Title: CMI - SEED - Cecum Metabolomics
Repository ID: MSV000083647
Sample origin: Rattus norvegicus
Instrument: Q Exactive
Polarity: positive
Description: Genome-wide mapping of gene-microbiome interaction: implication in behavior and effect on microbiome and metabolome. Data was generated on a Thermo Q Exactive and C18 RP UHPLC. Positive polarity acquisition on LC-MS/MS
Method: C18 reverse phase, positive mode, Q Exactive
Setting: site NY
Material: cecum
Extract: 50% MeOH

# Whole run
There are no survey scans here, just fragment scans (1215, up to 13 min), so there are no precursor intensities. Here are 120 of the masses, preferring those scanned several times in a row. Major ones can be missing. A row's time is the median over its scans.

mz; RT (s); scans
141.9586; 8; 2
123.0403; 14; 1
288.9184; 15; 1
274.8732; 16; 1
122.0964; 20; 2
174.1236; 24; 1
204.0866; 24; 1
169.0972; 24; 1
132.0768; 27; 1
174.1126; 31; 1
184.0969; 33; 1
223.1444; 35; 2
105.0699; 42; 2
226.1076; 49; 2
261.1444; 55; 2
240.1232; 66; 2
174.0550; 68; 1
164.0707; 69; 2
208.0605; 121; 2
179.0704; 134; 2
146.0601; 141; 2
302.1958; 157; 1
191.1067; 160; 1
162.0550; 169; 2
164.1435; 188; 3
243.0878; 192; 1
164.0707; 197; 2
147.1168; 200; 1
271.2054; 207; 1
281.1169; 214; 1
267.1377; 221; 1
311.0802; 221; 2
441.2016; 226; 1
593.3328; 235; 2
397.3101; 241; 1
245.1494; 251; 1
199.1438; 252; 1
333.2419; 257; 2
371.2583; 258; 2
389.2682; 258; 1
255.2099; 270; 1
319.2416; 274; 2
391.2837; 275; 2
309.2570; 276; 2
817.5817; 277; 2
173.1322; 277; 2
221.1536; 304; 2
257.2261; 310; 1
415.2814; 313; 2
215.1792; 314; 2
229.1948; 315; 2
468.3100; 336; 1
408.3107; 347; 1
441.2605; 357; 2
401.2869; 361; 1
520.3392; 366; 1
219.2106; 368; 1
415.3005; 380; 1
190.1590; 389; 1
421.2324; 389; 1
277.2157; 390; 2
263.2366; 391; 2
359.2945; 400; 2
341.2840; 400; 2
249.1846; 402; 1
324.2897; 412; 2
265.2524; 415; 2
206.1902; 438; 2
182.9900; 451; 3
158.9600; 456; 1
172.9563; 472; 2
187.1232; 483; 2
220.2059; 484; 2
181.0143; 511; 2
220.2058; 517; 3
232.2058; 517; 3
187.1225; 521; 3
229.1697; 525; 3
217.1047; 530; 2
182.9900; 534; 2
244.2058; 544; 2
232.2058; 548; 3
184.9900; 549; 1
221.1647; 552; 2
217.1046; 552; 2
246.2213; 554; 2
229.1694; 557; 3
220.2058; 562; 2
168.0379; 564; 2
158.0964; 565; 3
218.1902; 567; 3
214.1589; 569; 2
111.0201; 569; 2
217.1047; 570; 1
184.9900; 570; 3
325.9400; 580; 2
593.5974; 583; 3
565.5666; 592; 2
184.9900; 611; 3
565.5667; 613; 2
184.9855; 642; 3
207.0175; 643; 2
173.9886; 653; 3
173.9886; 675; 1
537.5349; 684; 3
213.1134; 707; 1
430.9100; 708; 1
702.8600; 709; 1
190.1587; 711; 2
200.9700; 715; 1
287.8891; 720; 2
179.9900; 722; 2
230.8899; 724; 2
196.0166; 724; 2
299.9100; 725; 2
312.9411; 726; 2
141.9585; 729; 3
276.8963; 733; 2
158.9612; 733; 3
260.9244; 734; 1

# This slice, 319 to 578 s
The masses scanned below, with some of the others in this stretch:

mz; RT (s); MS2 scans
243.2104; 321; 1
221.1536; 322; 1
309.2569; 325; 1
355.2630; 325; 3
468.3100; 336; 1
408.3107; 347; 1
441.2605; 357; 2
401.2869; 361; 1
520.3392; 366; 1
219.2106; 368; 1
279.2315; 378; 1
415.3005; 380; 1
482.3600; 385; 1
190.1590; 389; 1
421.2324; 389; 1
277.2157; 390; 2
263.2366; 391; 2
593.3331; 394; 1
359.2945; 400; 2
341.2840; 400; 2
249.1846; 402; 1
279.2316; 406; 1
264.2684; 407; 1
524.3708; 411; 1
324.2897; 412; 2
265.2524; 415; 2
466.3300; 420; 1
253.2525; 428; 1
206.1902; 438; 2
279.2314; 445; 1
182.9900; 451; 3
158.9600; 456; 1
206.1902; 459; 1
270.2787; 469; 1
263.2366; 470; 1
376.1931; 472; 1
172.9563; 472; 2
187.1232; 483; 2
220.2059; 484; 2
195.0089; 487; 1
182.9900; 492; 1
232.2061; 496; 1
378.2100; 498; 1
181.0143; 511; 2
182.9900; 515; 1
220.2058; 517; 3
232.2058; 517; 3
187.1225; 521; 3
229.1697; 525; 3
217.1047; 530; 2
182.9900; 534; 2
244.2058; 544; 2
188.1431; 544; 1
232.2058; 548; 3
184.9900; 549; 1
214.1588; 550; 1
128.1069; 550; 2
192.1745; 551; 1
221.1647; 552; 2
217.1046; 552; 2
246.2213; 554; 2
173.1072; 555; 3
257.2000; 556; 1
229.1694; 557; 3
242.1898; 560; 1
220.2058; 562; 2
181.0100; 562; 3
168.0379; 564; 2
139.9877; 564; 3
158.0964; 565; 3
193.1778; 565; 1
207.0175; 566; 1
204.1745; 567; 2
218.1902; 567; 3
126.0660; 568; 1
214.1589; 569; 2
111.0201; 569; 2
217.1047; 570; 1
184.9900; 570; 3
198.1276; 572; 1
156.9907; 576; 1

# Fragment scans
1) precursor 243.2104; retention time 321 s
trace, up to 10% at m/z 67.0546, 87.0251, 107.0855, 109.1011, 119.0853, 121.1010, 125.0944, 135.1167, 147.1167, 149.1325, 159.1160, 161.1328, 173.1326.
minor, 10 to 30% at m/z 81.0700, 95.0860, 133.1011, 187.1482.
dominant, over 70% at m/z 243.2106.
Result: Ion formula C18H27+; adduct and structure open.
Peaks: 243.2106 precursor; 187.1482 C14H19+ loss of C4H8; 173.1326 C13H17+ loss of C5H10; 161.1328 C12H17+ loss of C6H10; 159.1160 C12H15+ loss of C6H12; 149.1325 C11H17+ loss of C7H10; 147.1167 C11H15+ loss of C7H12; 135.1167 C10H15+; 133.1011 C10H13+; 121.1010 C9H13+; 119.0853 C9H11+; 109.1011 C8H13+; 107.0855 C8H11+; 95.0860 C7H11+; 81.0700 C6H9+; 67.0546 C5H7+

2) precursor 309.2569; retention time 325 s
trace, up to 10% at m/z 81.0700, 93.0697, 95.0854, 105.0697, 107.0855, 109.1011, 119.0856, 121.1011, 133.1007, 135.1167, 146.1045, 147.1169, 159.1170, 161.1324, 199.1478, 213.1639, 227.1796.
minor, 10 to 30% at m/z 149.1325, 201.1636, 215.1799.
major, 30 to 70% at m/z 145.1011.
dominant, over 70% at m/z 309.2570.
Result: Ion formula C23H33+; adduct and structure open. Possibly formed in the source.
Peaks: 309.2570 precursor; 227.1796 C17H23+ loss of C6H10; 215.1799 C16H23+ loss of C7H10; 213.1639 C16H21+ loss of C7H12; 201.1636 C15H21+; 199.1478 C15H19+; 161.1324 C12H17+; 159.1170 C12H15+; 149.1325 C11H17+; 147.1169 C11H15+; 145.1011 C11H13+; 135.1167 C10H15+; 133.1007 C10H13+; 121.1011 C9H13+; 119.0856 C9H11+; 109.1011 C8H13+; 107.0855 C8H11+; 105.0697 C8H9+; 95.0854 C7H11+; 93.0697 C7H9+; 81.0700 C6H9+

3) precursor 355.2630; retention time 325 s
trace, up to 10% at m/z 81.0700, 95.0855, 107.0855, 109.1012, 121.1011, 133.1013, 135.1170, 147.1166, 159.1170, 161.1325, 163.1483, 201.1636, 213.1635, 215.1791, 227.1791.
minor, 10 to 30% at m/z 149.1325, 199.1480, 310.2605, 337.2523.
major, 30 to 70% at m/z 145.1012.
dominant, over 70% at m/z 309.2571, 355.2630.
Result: Ion formula C24H35O2+; adduct and structure open. Likely class: Steroids and steroid derivatives.
Peaks: 355.2630 precursor; 337.2523 C24H33O+ loss of H2O; 309.2571 C23H33+ loss of CH2O2; 227.1791 C17H23+; 215.1791 C16H23+; 213.1635 C16H21+; 201.1636 C15H21+; 199.1480 C15H19+; 163.1483 C12H19+; 161.1325 C12H17+; 159.1170 C12H15+; 149.1325 C11H17+; 147.1166 C11H15+; 145.1012 C11H13+; 135.1170 C10H15+; 133.1013 C10H13+; 121.1011 C9H13+; 109.1012 C8H13+; 107.0855 C8H11+; 95.0855 C7H11+; 81.0700 C6H9+

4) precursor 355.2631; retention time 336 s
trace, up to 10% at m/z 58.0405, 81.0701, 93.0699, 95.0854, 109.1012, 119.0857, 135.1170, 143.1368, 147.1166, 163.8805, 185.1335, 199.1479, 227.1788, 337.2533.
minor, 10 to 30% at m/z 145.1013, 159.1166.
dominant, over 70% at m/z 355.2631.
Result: Ion formula C24H35O2+; adduct and structure open. Likely class: Steroids and steroid derivatives.
Peaks: 355.2631 precursor; 337.2533 C24H33O+ loss of H2O; 227.1788 C17H23+; 199.1479 C15H19+; 159.1166 C12H15+; 147.1166 C11H15+; 145.1013 C11H13+; 135.1170 C10H15+; 119.0857 C9H11+; 109.1012 C8H13+; 95.0854 C7H11+; 93.0699 C7H9+; 81.0701 C6H9+

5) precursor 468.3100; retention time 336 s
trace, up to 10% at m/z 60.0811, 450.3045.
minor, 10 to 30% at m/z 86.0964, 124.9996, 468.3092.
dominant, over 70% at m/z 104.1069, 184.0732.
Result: Fragments are those of a lysophosphatidylcholine. Mass fits LPC 14:0, C22H46NO7P, as [M+H]+. The spectrum gives chain length, not branching or attachment site.
Peaks: 468.3092 precursor; 184.0732 C5H15NO4P+; 124.9996 C2H6O4P+; 104.1069 C5H14NO+; 86.0964 C5H12N+

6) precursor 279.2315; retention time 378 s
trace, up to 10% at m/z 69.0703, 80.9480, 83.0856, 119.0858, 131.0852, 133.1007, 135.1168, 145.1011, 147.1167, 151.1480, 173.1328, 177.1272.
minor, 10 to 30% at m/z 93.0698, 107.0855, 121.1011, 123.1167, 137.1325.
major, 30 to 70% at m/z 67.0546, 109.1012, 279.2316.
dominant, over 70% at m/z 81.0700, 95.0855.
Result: Ion formula C18H31O2+; adduct and structure open. Likely class: Fatty Acyls.
Peaks: 279.2316 precursor; 137.1325 C10H17+; 135.1168 C10H15+; 131.0852 C10H11+; 123.1167 C9H15+; 121.1011 C9H13+; 109.1012 C8H13+; 107.0855 C8H11+; 95.0855 C7H11+; 93.0698 C7H9+; 83.0856 C6H11+; 81.0700 C6H9+; 69.0703 C5H9+; 67.0546 C5H7+

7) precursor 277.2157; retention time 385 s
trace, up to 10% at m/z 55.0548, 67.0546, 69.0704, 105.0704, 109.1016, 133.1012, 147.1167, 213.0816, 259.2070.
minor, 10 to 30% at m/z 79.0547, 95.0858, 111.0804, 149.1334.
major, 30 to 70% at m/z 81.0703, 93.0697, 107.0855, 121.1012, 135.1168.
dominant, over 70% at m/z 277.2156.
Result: Ion formula C18H29O2+; adduct and structure open. Likely class: Fatty Acyls.
Peaks: 277.2156 precursor; 149.1334 C11H17+; 147.1167 C11H15+; 135.1168 C10H15+; 133.1012 C10H13+; 121.1012 C9H13+; 111.0804 C7H11O+; 109.1016 C8H13+; 107.0855 C8H11+; 105.0704 C8H9+; 95.0858 C7H11+; 93.0697 C7H9+; 81.0703 C6H9+; 79.0547 C6H7+; 69.0704 C5H9+; 67.0546 C5H7+; 55.0548 C4H7+

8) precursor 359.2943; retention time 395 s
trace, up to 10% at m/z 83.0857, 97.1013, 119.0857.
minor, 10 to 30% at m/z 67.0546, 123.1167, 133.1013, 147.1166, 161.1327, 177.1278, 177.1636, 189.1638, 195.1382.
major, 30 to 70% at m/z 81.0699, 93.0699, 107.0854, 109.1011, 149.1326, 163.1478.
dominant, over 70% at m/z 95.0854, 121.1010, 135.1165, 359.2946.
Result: Lithocholic acid, C24H40O3, [M+H-H2O]+, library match (level 2). SMILES CC(CCC(=O)O)C1CCC2C3CCC4CC(O)CCC4(C)C3CCC12C.
Peaks: 359.2946 precursor; 195.1382 C12H19O2+; 189.1638 C14H21+; 177.1636 C13H21+; 177.1278 C12H17O+; 163.1478 C12H19+; 161.1327 C12H17+; 149.1326 C11H17+; 147.1166 C11H15+; 135.1165 C10H15+; 133.1013 C10H13+; 123.1167 C9H15+; 121.1010 C9H13+; 119.0857 C9H11+; 109.1011 C8H13+; 107.0854 C8H11+; 97.1013 C7H13+; 95.0854 C7H11+; 93.0699 C7H9+; 83.0857 C6H11+; 81.0699 C6H9+; 67.0546 C5H7+

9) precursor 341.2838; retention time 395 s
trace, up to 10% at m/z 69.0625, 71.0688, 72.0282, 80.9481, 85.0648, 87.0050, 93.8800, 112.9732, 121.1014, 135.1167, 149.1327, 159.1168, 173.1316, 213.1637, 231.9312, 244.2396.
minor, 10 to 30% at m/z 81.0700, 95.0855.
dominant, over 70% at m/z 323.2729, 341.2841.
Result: Comes out with scan 8, and the two masses fit one molecule, C24H40O3, as [M+H-H2O]+ there and [M+H-2H2O]+ here. So this ion is probably C24H37O+.
Peaks: 341.2841 precursor; 323.2729 C24H35+ loss of H2O; 213.1637 C16H21+; 173.1316 C13H17+; 159.1168 C12H15+; 149.1327 C11H17+; 135.1167 C10H15+; 121.1014 C9H13+; 95.0855 C7H11+; 85.0648 C5H9O+; 81.0700 C6H9+

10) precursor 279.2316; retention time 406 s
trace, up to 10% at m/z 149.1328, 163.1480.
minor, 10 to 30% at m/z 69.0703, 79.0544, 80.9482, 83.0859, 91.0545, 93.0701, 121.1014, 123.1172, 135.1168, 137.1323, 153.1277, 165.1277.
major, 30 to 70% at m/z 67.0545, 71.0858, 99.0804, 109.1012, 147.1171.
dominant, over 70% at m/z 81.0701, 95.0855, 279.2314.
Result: Ion formula C18H31O2+; adduct and structure open.
Peaks: 279.2314 precursor; 165.1277 C11H17O+; 163.1480 C12H19+; 153.1277 C10H17O+; 149.1328 C11H17+; 147.1171 C11H15+; 137.1323 C10H17+; 135.1168 C10H15+; 123.1172 C9H15+; 121.1014 C9H13+; 109.1012 C8H13+; 99.0804 C6H11O+; 95.0855 C7H11+; 93.0701 C7H9+; 91.0545 C7H7+; 83.0859 C6H11+; 81.0701 C6H9+; 79.0544 C6H7+; 71.0858 C5H11+; 69.0703 C5H9+; 67.0545 C5H7+

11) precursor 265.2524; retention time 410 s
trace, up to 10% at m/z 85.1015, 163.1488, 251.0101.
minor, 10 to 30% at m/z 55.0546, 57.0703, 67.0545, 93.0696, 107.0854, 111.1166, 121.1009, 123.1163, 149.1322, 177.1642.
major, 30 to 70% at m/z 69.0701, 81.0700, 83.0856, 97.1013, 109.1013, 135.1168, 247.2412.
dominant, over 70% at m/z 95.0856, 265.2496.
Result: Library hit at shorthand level: FA 18:1 | C18H34O2 | [M+H-H2O]+. Double-bond position and branching are not determined.
Peaks: 265.2496 precursor; 247.2412 C18H31+ loss of H2O; 177.1642 C13H21+ loss of C5H12O; 163.1488 C12H19+; 149.1322 C11H17+; 135.1168 C10H15+; 123.1163 C9H15+; 121.1009 C9H13+; 111.1166 C8H15+; 109.1013 C8H13+; 107.0854 C8H11+; 97.1013 C7H13+; 95.0856 C7H11+; 93.0696 C7H9+; 85.1015 C6H13+; 83.0856 C6H11+; 81.0700 C6H9+; 69.0701 C5H9+; 67.0545 C5H7+; 57.0703 C4H9+; 55.0546 C4H7+

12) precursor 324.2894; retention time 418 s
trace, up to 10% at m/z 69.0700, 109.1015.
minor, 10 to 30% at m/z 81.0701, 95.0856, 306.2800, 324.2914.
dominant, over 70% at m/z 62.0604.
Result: Lipid NAE 18:2 (C20H37NO2, [M+H]+); chains and positions are not fixed.
Peaks: 324.2914 precursor; 306.2800 C20H36NO+ loss of H2O; 95.0856 C7H11+; 81.0701 C6H9+; 62.0604 C2H8NO+

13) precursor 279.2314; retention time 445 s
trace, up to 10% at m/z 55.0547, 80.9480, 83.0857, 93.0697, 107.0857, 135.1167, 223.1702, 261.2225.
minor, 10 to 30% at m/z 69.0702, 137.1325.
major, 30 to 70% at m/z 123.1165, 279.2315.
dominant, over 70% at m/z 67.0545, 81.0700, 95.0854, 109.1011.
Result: Ion formula C18H31O2+; adduct and structure open. Likely class: Fatty Acyls.
Peaks: 279.2315 precursor; 137.1325 C10H17+; 123.1165 C9H15+; 109.1011 C8H13+; 107.0857 C8H11+; 95.0854 C7H11+; 93.0697 C7H9+; 81.0700 C6H9+; 69.0702 C5H9+; 67.0545 C5H7+

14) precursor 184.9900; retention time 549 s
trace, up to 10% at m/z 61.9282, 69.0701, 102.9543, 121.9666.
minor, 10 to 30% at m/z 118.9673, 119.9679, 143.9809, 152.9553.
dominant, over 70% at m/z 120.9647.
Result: Reads as inorganic or metal-containing ion.

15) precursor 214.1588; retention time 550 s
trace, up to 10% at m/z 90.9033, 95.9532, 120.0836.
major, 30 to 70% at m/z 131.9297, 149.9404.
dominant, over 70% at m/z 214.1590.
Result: Reads as inorganic or metal-containing ion.

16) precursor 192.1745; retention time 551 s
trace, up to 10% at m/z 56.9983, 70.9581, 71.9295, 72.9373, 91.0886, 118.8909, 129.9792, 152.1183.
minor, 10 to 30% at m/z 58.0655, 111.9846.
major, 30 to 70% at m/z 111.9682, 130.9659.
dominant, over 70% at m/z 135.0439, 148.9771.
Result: Ion formula C13H22N+; adduct and structure open. A better scan would help confirm this. Some main peaks are unassigned, so the spectrum may be mixed.

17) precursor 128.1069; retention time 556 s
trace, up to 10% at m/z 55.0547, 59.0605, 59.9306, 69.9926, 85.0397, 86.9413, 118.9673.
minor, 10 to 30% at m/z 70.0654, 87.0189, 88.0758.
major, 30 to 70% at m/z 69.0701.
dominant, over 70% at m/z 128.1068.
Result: Ion formula C7H14NO+; adduct and structure open.
Peaks: 128.1068 precursor; 88.0758 C4H10NO+ loss of C3H4; 70.0654 C4H8N+ loss of C3H6O; 69.0701 C5H9+ loss of C2H5NO; 55.0547 C4H7+ loss of C3H7NO
Possible structures for C7H13NO [M+H]+ (probability): 1-acetylpiperidine, CC(=O)N1CCCCC1 0.13; something else 0.87

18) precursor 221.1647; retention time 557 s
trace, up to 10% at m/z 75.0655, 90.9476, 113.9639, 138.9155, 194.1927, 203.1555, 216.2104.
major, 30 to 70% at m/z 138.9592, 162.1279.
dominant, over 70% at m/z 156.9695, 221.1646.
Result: Reads as inorganic or metal-containing ion.

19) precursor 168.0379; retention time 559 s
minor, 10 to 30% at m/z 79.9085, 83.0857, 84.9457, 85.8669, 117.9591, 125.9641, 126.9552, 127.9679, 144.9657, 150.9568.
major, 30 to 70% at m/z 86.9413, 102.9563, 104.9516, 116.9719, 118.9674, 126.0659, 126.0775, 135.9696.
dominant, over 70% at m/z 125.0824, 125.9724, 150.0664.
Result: Unassigned.

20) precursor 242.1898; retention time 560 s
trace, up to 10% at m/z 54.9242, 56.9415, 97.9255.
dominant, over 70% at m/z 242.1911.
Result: Ion formula probably C17H24N+.

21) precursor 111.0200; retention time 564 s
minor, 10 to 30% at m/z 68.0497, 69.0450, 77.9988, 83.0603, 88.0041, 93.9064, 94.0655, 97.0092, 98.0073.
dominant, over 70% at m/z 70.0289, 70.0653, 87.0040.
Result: No confident match or formula.

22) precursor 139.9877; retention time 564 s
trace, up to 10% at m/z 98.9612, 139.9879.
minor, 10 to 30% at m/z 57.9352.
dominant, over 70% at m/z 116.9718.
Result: Reads as inorganic or metal-containing ion.

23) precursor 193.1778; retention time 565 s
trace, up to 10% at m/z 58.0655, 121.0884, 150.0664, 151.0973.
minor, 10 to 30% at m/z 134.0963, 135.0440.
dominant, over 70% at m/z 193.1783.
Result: Ion formula probably C13H22N+. What was isolated is the M+1 isotope of that ion.

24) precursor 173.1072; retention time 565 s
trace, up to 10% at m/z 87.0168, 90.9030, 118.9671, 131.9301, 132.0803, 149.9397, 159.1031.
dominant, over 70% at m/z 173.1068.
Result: Ion formula probably C11H13N2+. A better scan would help confirm this.

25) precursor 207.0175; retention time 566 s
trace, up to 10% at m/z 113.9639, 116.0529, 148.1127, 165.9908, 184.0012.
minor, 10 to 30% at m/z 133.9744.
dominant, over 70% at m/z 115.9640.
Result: Reads as inorganic or metal-containing ion.

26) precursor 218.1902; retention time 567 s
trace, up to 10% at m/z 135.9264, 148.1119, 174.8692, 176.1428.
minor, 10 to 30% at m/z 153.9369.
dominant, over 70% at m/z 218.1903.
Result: Ion formula probably C15H24N+.

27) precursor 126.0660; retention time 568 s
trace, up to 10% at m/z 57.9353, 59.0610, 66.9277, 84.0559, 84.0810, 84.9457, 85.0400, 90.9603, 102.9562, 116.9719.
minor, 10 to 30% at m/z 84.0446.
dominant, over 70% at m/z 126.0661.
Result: Ion C5H8N3O+, likely [M+H]+ of C5H7N3O; structure open.

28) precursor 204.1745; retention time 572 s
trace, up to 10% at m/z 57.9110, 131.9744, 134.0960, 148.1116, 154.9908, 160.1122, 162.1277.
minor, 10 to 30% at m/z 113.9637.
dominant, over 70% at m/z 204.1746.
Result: Ion formula probably C14H22N+. A better scan would help confirm this.

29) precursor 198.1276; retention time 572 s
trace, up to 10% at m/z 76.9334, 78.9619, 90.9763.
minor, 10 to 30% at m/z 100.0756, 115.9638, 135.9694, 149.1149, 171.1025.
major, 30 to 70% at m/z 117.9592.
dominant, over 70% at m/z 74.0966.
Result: Ion formula probably C14H16N+. A better scan would help confirm this. Some main peaks are unassigned, so the spectrum may be mixed.

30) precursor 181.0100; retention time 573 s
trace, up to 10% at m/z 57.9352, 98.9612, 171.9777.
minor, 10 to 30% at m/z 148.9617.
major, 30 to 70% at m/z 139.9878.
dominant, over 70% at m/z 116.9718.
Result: Reads as inorganic or metal-containing ion.

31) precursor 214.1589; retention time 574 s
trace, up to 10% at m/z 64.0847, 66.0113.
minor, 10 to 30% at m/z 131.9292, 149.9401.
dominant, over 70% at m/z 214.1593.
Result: Reads as inorganic or metal-containing ion. A better scan would help confirm this.

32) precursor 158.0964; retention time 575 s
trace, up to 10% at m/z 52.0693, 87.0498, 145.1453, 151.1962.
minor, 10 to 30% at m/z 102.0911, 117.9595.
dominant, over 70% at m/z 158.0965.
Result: Reads as inorganic or metal-containing ion. A better scan would help confirm this.

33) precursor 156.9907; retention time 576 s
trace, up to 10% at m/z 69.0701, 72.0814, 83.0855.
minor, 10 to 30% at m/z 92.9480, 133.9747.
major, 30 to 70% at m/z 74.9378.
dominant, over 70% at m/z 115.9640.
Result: Reads as inorganic or metal-containing ion.

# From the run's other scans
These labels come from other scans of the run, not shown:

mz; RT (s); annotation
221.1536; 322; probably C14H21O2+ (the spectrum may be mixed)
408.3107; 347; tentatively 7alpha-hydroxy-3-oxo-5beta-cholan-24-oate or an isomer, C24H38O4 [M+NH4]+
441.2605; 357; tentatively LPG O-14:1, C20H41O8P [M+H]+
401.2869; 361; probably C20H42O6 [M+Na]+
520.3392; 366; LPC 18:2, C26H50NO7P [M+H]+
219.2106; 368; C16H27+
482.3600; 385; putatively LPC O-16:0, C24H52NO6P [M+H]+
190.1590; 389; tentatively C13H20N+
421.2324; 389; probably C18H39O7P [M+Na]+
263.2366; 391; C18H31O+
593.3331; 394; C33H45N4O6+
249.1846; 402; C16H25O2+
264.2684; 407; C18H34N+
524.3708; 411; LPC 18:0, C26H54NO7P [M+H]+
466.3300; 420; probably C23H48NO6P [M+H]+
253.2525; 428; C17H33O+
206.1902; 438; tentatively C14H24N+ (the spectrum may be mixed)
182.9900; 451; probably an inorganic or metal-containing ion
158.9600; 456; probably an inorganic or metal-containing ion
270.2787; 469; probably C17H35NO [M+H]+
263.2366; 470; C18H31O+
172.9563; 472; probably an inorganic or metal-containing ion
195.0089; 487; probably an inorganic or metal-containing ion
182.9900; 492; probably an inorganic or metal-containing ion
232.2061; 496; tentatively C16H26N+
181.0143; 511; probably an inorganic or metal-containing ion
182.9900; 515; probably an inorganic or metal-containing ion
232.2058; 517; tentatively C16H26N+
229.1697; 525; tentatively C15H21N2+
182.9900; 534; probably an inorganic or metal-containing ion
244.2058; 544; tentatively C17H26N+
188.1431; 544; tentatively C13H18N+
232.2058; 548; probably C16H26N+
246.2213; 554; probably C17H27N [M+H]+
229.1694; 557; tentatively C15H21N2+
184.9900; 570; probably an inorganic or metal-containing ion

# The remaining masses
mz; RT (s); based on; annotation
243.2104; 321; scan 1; C18H27+
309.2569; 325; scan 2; probably C23H33+
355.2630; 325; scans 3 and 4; C24H35O2+
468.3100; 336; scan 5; LPC 14:0, C22H46NO7P [M+H]+
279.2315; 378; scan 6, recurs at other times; C18H31O2+ (perhaps background, or a peak's tail)
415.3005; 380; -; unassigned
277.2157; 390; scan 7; C18H29O2+
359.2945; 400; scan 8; putatively Lithocholic acid, C24H40O3 [M+H-H2O]+
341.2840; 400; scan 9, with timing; probably [M+H-2H2O]+ of the molecule that gives 359.2945 (putatively Lithocholic acid)
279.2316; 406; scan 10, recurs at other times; C18H31O2+ (perhaps background, or a peak's tail)
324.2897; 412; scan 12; NAE 18:2, C20H37NO2 [M+H]+
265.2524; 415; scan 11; putatively FA 18:1, C18H34O2 [M+H-H2O]+
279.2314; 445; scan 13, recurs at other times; C18H31O2+ (perhaps background, or a peak's tail)
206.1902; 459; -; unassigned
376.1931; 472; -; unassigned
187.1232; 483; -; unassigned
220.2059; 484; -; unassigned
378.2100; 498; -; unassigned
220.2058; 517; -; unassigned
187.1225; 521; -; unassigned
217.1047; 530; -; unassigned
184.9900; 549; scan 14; probably an inorganic or metal-containing ion
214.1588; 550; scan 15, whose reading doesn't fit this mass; unassigned
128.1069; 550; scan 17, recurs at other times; C7H14NO+ (perhaps background, or a peak's tail)
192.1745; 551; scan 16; probably C13H22N+ (the spectrum may be mixed)
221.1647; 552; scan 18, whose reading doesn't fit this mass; unassigned
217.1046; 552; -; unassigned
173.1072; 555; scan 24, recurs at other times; tentatively C11H13N2+ (perhaps background, or a peak's tail)
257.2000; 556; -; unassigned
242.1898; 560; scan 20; tentatively C17H24N+
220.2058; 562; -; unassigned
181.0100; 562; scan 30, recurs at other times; probably an inorganic or metal-containing ion (perhaps background, or a peak's tail)
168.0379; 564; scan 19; unassigned
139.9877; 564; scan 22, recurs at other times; probably an inorganic or metal-containing ion (perhaps background, or a peak's tail)
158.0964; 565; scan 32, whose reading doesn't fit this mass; unassigned
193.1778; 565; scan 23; perhaps an isotope peak of C13H22N+
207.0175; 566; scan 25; probably an inorganic or metal-containing ion
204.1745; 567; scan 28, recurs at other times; tentatively C14H22N+ (perhaps background, or a peak's tail)
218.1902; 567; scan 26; tentatively C15H24N+
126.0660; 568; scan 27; probably C5H7N3O [M+H]+
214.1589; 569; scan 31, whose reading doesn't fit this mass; unassigned
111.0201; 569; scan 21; unassigned
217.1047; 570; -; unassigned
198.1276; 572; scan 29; tentatively C14H16N+ (the spectrum may be mixed)
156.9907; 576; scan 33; probably an inorganic or metal-containing ion

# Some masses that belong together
- At 400 s, 2 masses probably come from one molecule, putatively Lithocholic acid (C24H40O3): 359.2945 [M+H-H2O]+ and 341.2840 [M+H-2H2O]+.